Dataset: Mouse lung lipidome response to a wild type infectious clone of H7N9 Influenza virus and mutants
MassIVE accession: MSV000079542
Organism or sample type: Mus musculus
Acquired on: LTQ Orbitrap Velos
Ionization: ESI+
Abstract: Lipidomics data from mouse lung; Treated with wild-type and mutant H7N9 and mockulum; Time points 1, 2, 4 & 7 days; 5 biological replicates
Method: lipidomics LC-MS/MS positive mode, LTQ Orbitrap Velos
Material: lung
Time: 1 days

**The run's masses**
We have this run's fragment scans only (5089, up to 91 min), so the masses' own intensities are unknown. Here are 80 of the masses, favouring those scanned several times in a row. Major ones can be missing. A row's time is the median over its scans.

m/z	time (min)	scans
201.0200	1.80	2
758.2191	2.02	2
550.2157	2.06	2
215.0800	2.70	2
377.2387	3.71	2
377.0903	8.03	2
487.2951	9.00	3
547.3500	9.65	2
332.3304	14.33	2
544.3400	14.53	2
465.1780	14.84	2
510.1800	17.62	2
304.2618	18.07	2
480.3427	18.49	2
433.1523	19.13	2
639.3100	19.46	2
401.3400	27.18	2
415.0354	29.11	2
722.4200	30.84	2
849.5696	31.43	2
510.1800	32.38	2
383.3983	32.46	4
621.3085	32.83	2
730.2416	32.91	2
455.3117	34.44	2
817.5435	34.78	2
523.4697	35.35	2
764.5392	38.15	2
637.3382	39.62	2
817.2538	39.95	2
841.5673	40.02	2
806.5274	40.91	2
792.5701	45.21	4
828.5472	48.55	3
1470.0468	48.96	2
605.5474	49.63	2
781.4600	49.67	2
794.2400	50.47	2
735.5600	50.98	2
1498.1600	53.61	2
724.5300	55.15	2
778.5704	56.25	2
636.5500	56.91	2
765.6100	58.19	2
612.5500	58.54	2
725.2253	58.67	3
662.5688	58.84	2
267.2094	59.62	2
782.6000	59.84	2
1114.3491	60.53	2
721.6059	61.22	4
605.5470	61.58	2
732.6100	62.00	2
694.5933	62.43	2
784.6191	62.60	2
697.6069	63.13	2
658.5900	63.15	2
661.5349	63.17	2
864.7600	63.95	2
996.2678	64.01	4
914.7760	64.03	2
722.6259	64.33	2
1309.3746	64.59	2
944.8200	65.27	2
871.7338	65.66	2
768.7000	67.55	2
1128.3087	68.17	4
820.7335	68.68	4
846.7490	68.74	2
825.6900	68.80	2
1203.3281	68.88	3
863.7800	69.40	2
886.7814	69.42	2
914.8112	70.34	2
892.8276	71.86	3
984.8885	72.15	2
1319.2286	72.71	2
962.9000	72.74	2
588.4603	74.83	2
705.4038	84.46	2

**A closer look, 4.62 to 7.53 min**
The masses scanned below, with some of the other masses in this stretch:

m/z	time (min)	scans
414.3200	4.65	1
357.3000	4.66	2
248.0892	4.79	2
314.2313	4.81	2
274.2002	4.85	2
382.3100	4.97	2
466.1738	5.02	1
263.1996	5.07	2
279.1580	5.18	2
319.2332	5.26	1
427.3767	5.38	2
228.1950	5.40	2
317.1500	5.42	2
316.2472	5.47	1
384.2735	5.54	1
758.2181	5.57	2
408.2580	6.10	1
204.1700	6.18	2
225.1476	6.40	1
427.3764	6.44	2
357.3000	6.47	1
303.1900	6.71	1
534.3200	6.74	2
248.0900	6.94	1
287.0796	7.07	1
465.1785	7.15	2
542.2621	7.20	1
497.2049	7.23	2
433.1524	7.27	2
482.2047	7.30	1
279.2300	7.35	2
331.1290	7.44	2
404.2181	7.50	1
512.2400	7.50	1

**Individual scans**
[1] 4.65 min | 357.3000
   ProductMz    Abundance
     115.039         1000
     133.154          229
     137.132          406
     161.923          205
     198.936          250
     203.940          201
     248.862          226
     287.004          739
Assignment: Ion formula probably C21H41O4+. This scan alone may not settle the call.

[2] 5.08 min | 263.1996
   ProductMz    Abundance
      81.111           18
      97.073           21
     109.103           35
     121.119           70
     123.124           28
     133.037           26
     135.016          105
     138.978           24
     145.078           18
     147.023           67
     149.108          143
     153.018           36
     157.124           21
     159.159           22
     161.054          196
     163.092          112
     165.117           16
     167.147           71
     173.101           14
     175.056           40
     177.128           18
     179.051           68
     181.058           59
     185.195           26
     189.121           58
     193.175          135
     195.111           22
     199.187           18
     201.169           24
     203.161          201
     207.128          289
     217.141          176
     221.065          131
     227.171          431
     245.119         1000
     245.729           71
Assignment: Composition C17H27O2+; not identified further. This scan alone may not settle the call. Much of the strong signal is not assigned to this ion.

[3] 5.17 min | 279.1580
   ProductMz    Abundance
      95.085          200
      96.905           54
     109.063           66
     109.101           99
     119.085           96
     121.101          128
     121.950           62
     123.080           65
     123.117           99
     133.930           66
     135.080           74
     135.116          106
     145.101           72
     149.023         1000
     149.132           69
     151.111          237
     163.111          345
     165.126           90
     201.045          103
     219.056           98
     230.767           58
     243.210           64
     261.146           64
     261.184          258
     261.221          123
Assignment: Ion C16H23O4+, likely [M+H]+ of C16H22O4; structure open. Estimated probability 1.00. Class: Benzene and substituted derivatives.
Assigned peaks: 165.126 C11H17O+ | 163.111 C11H15O+ | 151.111 C10H15O+ | 149.132 C11H17+ | 149.023 C8H5O3+ | 145.101 C11H13+ | 135.116 C10H15+ | 135.080 C9H11O+ | 123.117 C9H15+ | 123.080 C8H11O+ | 121.101 C9H13+ | 119.085 C9H11+ | 109.101 C8H13+ | 95.085 C7H11+
Ranked candidates for C16H22O4 [M+H]+: Dibutyl phthalate, CCCCOC(=O)c1ccccc1C(=O)OCCCC (0.20) | Diisobutyl phthalate, CC(C)COC(=O)c1ccccc1C(=O)OCC(C)C (0.09) | Octyl hydrogen phthalate, CCCCCCCCOC(=O)c1ccccc1C(=O)O (0.05) | MEHP, CCCCC(CC)COC(=O)c1ccccc1C(=O)O (0.03) | not listed (0.63)

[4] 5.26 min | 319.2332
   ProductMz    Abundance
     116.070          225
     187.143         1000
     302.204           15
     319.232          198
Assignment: Ion C14H31N4O4+, likely [M+H]+ of C14H30N4O4; structure open. Estimated probability 0.73.
Assigned peaks: 319.232 precursor | 187.143 C9H19N2O2+ | 116.070 C5H10NO2+
Ranked candidates for C14H30N4O4 [M+H]+: COC(=O)NCCCNCCCCNCCCNC(=O)OC (in silico) (0.12) | not listed (0.88)

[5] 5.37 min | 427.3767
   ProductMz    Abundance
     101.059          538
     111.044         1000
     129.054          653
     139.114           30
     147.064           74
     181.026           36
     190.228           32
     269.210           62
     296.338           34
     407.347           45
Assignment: Ion C26H51O4+, likely [M+H]+ of C26H50O4; structure open. Estimated probability 0.99. Class: Fatty Acyls.
Assigned peaks: 269.210 C16H29O3+ | 147.064 C6H11O4+ | 129.054 C6H9O3+ | 111.044 C6H7O2+ | 101.059 C5H9O2+
Ranked candidates for C26H50O4 [M+H]+: bis(8-methylnonyl) hexanedioate, CC(C)CCCCCCCOC(=O)CCCCC(=O)OCCCCCCCC(C)C (0.21) | didecyl hexanedioate, CCCCCCCCCCOC(=O)CCCCC(=O)OCCCCCCCCCC (0.08) | bis(5-methyl-2-propan-2-ylhexyl) hexanedioate, CC(C)CCC(COC(=O)CCCCC(=O)OCC(CCC(C)C)C(C)C)C(C)C (0.03) | not listed (0.68)

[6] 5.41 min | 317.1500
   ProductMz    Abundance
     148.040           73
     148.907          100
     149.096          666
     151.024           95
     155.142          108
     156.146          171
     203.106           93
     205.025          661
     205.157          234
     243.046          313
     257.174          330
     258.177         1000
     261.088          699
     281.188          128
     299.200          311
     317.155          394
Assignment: Mass differences fit C4H8 to 261.088. Fragments with one fitting formula: 149.096 C10H13O+.

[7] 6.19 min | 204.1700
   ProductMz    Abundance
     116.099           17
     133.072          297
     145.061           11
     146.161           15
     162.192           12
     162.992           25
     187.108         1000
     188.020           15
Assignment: Composition C9H22N3O2+; not identified further. This scan alone may not settle the call. Much of the strong signal is not assigned to this ion.

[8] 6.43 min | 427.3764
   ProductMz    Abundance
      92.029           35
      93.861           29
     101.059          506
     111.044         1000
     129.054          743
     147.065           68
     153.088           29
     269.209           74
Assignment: Ion C26H51O4+, likely [M+H]+ of C26H50O4; structure open. Estimated probability 0.99. Class: Fatty Acyls.
Assigned peaks: 147.065 C6H11O4+ | 129.054 C6H9O3+ | 111.044 C6H7O2+ | 101.059 C5H9O2+
Ranked candidates for C26H50O4 [M+H]+: bis(8-methylnonyl) hexanedioate, CC(C)CCCCCCCOC(=O)CCCCC(=O)OCCCCCCCC(C)C (0.21) | didecyl hexanedioate, CCCCCCCCCCOC(=O)CCCCC(=O)OCCCCCCCCCC (0.08) | bis(5-methyl-2-propan-2-ylhexyl) hexanedioate, CC(C)CCC(COC(=O)CCCCC(=O)OCC(CCC(C)C)C(C)C)C(C)C (0.03) | not listed (0.68)

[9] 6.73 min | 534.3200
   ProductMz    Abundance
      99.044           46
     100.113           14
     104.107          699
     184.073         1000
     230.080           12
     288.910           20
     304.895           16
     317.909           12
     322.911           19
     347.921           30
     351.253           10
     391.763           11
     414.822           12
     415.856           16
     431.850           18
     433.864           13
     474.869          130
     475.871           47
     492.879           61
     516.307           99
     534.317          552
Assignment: Likely the lipid PC 18:2 (C26H48NO8P, [M+H]+). Estimated probability 0.86.
Assigned peaks: 534.317 precursor | 516.307 C26H47NO7P+ loss of H2O | 184.073 C5H15NO4P+ | 104.107 C5H14NO+ | 99.044 C5H7O2+

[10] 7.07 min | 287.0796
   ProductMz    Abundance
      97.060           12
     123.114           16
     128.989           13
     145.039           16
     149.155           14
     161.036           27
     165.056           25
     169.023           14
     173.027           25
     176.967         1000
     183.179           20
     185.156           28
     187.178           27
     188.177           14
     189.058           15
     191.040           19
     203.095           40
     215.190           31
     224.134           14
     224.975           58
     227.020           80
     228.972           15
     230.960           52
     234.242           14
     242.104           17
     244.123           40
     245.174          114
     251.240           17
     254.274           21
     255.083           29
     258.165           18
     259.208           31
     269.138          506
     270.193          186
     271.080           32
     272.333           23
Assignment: Ion formula probably C9H21O6P2+. Much of the strong signal is not assigned to this ion.

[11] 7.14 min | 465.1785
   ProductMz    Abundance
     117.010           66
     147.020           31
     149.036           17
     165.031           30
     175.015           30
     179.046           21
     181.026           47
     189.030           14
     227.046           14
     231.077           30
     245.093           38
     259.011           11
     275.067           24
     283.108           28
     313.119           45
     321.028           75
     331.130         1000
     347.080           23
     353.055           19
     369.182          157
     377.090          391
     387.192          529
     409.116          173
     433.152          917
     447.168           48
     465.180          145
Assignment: Mass differences fit CH4O to 433.152, C4H8 to 409.116. Tentative formulas, best first: C20H35O8P2+, score 0.55. If right, neutral C20H34O8P2, [M+H]+. Under C20H35O8P2+: assigned product ions: 447.168 C20H33O7P2+, 433.152 C19H31O7P2+, 409.116 C16H27O8P2+, 377.090 C15H23O7P2+, 369.182 C19H30O5P+, 321.028 C11H15O7P2+, 313.119 C15H22O5P+, 181.026 C5H10O5P+.

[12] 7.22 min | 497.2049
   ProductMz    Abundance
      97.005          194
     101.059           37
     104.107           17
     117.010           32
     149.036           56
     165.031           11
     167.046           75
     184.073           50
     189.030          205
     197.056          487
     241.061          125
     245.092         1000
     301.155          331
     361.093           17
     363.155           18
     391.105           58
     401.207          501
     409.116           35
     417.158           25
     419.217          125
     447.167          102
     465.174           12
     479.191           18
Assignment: Ion formula probably C21H39O9P2+. Estimated probability 0.51.
Assigned peaks: 447.167 C20H33O7P2+ | 401.207 C20H34O6P+ loss of CH5O3P | 301.155 C15H26O4P+ | 245.092 C11H18O4P+ | 241.061 C11H14O4P+ | 197.056 C6H14O5P+ | 189.030 C7H10O4P+ | 167.046 C5H12O4P+ | 149.036 C5H10O3P+ | 97.005 CH6O3P+

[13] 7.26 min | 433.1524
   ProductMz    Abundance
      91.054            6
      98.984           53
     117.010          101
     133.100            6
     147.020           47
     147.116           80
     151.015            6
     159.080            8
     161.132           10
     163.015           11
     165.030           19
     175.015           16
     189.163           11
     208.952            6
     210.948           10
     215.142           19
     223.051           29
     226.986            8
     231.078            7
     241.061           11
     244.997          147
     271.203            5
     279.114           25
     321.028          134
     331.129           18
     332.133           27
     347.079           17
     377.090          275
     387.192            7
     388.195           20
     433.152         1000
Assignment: Ion formula probably C19H31O7P2+. Estimated probability 0.54.
Assigned peaks: 433.152 precursor | 377.090 C15H23O7P2+ loss of C4H8 | 347.079 C14H21O6P2+ loss of C5H10O | 321.028 C11H15O7P2+ | 279.114 C15H20O3P+ | 244.997 C5H11O7P2+ | 241.061 C11H14O4P+ | 223.051 C11H12O3P+ | 215.142 C15H19O+ | 175.015 C6H8O4P+ | 165.030 C5H10O4P+ | 163.015 C5H8O4P+ | 147.116 C11H15+ | 147.020 C5H8O3P+ | 98.984 H4O4P+
Ranked candidates for C19H30O7P2 [M+H]+: CC(C)(C)c1ccc(OP2(=O)OCC3(COP(=O)(O)C3)CO2)c(C(C)(C)C)c1 (in silico) (0.16) | not listed (0.84)

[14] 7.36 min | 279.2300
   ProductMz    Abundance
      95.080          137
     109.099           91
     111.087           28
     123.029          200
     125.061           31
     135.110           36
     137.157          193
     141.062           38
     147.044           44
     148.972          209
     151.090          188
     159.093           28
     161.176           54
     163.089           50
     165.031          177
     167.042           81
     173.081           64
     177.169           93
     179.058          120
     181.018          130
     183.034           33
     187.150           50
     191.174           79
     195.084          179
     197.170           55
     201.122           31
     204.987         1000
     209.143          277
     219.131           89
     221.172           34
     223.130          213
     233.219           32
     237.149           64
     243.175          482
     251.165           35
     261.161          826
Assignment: Composition C18H31O2+; not identified further. This scan alone may not settle the call. Much of the strong signal is not assigned to this ion.

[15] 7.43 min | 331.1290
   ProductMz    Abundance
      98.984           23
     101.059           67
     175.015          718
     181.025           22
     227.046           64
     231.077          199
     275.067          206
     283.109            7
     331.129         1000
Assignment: Ion formula probably C15H24O6P+. Estimated probability 0.50.
Assigned peaks: 331.129 precursor | 275.067 C11H16O6P+ loss of C4H8 | 231.077 C10H16O4P+ | 227.046 C10H12O4P+ | 175.015 C6H8O4P+ | 101.059 C5H9O2+
Ranked candidates for C15H23O6P [M+H]+: CCCCOP(=O)(OCC1(CO)COC1)Oc1ccccc1 (in silico) (0.15) | not listed (0.85)

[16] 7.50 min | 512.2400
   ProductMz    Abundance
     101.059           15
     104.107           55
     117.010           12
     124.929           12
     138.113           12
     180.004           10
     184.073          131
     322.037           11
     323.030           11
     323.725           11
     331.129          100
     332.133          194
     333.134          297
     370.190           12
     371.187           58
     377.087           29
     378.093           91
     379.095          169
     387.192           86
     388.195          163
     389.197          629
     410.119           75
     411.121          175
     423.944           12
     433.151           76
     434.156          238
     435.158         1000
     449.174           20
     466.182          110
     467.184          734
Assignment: Mass differences fit C2H7N to 467.184. Fragments with one fitting formula: 104.107 C5H14NO+.

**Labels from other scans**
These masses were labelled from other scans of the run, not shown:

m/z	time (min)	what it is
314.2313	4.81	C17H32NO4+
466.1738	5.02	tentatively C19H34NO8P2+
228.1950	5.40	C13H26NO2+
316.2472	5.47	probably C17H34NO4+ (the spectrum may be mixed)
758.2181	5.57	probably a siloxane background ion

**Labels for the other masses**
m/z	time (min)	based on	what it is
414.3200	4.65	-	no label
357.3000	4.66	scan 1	tentatively C21H41O4+
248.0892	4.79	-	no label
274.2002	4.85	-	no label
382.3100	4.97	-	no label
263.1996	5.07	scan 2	probably C17H27O2+ (the spectrum may be mixed)
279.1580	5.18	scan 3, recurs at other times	probably C16H22O4 [M+H]+ (perhaps background, or a peak's tail)
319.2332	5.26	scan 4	probably C14H30N4O4 [M+H]+
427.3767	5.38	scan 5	probably C26H50O4 [M+H]+
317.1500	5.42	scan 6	no label
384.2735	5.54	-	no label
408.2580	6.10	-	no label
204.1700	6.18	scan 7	probably C9H22N3O2+ (the spectrum may be mixed)
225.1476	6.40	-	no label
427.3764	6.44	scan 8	probably C26H50O4 [M+H]+
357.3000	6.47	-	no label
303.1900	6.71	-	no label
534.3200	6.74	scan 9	likely PC 18:2, C26H48NO8P [M+H]+
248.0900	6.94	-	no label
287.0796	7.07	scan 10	tentatively C9H21O6P2+ (the spectrum may be mixed)
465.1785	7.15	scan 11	no label
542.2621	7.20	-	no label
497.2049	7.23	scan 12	tentatively C21H39O9P2+
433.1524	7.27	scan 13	tentatively C19H31O7P2+
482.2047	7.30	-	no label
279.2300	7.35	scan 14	probably C18H31O2+ (the spectrum may be mixed)
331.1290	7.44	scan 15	tentatively C15H24O6P+
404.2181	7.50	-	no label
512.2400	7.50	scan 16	no label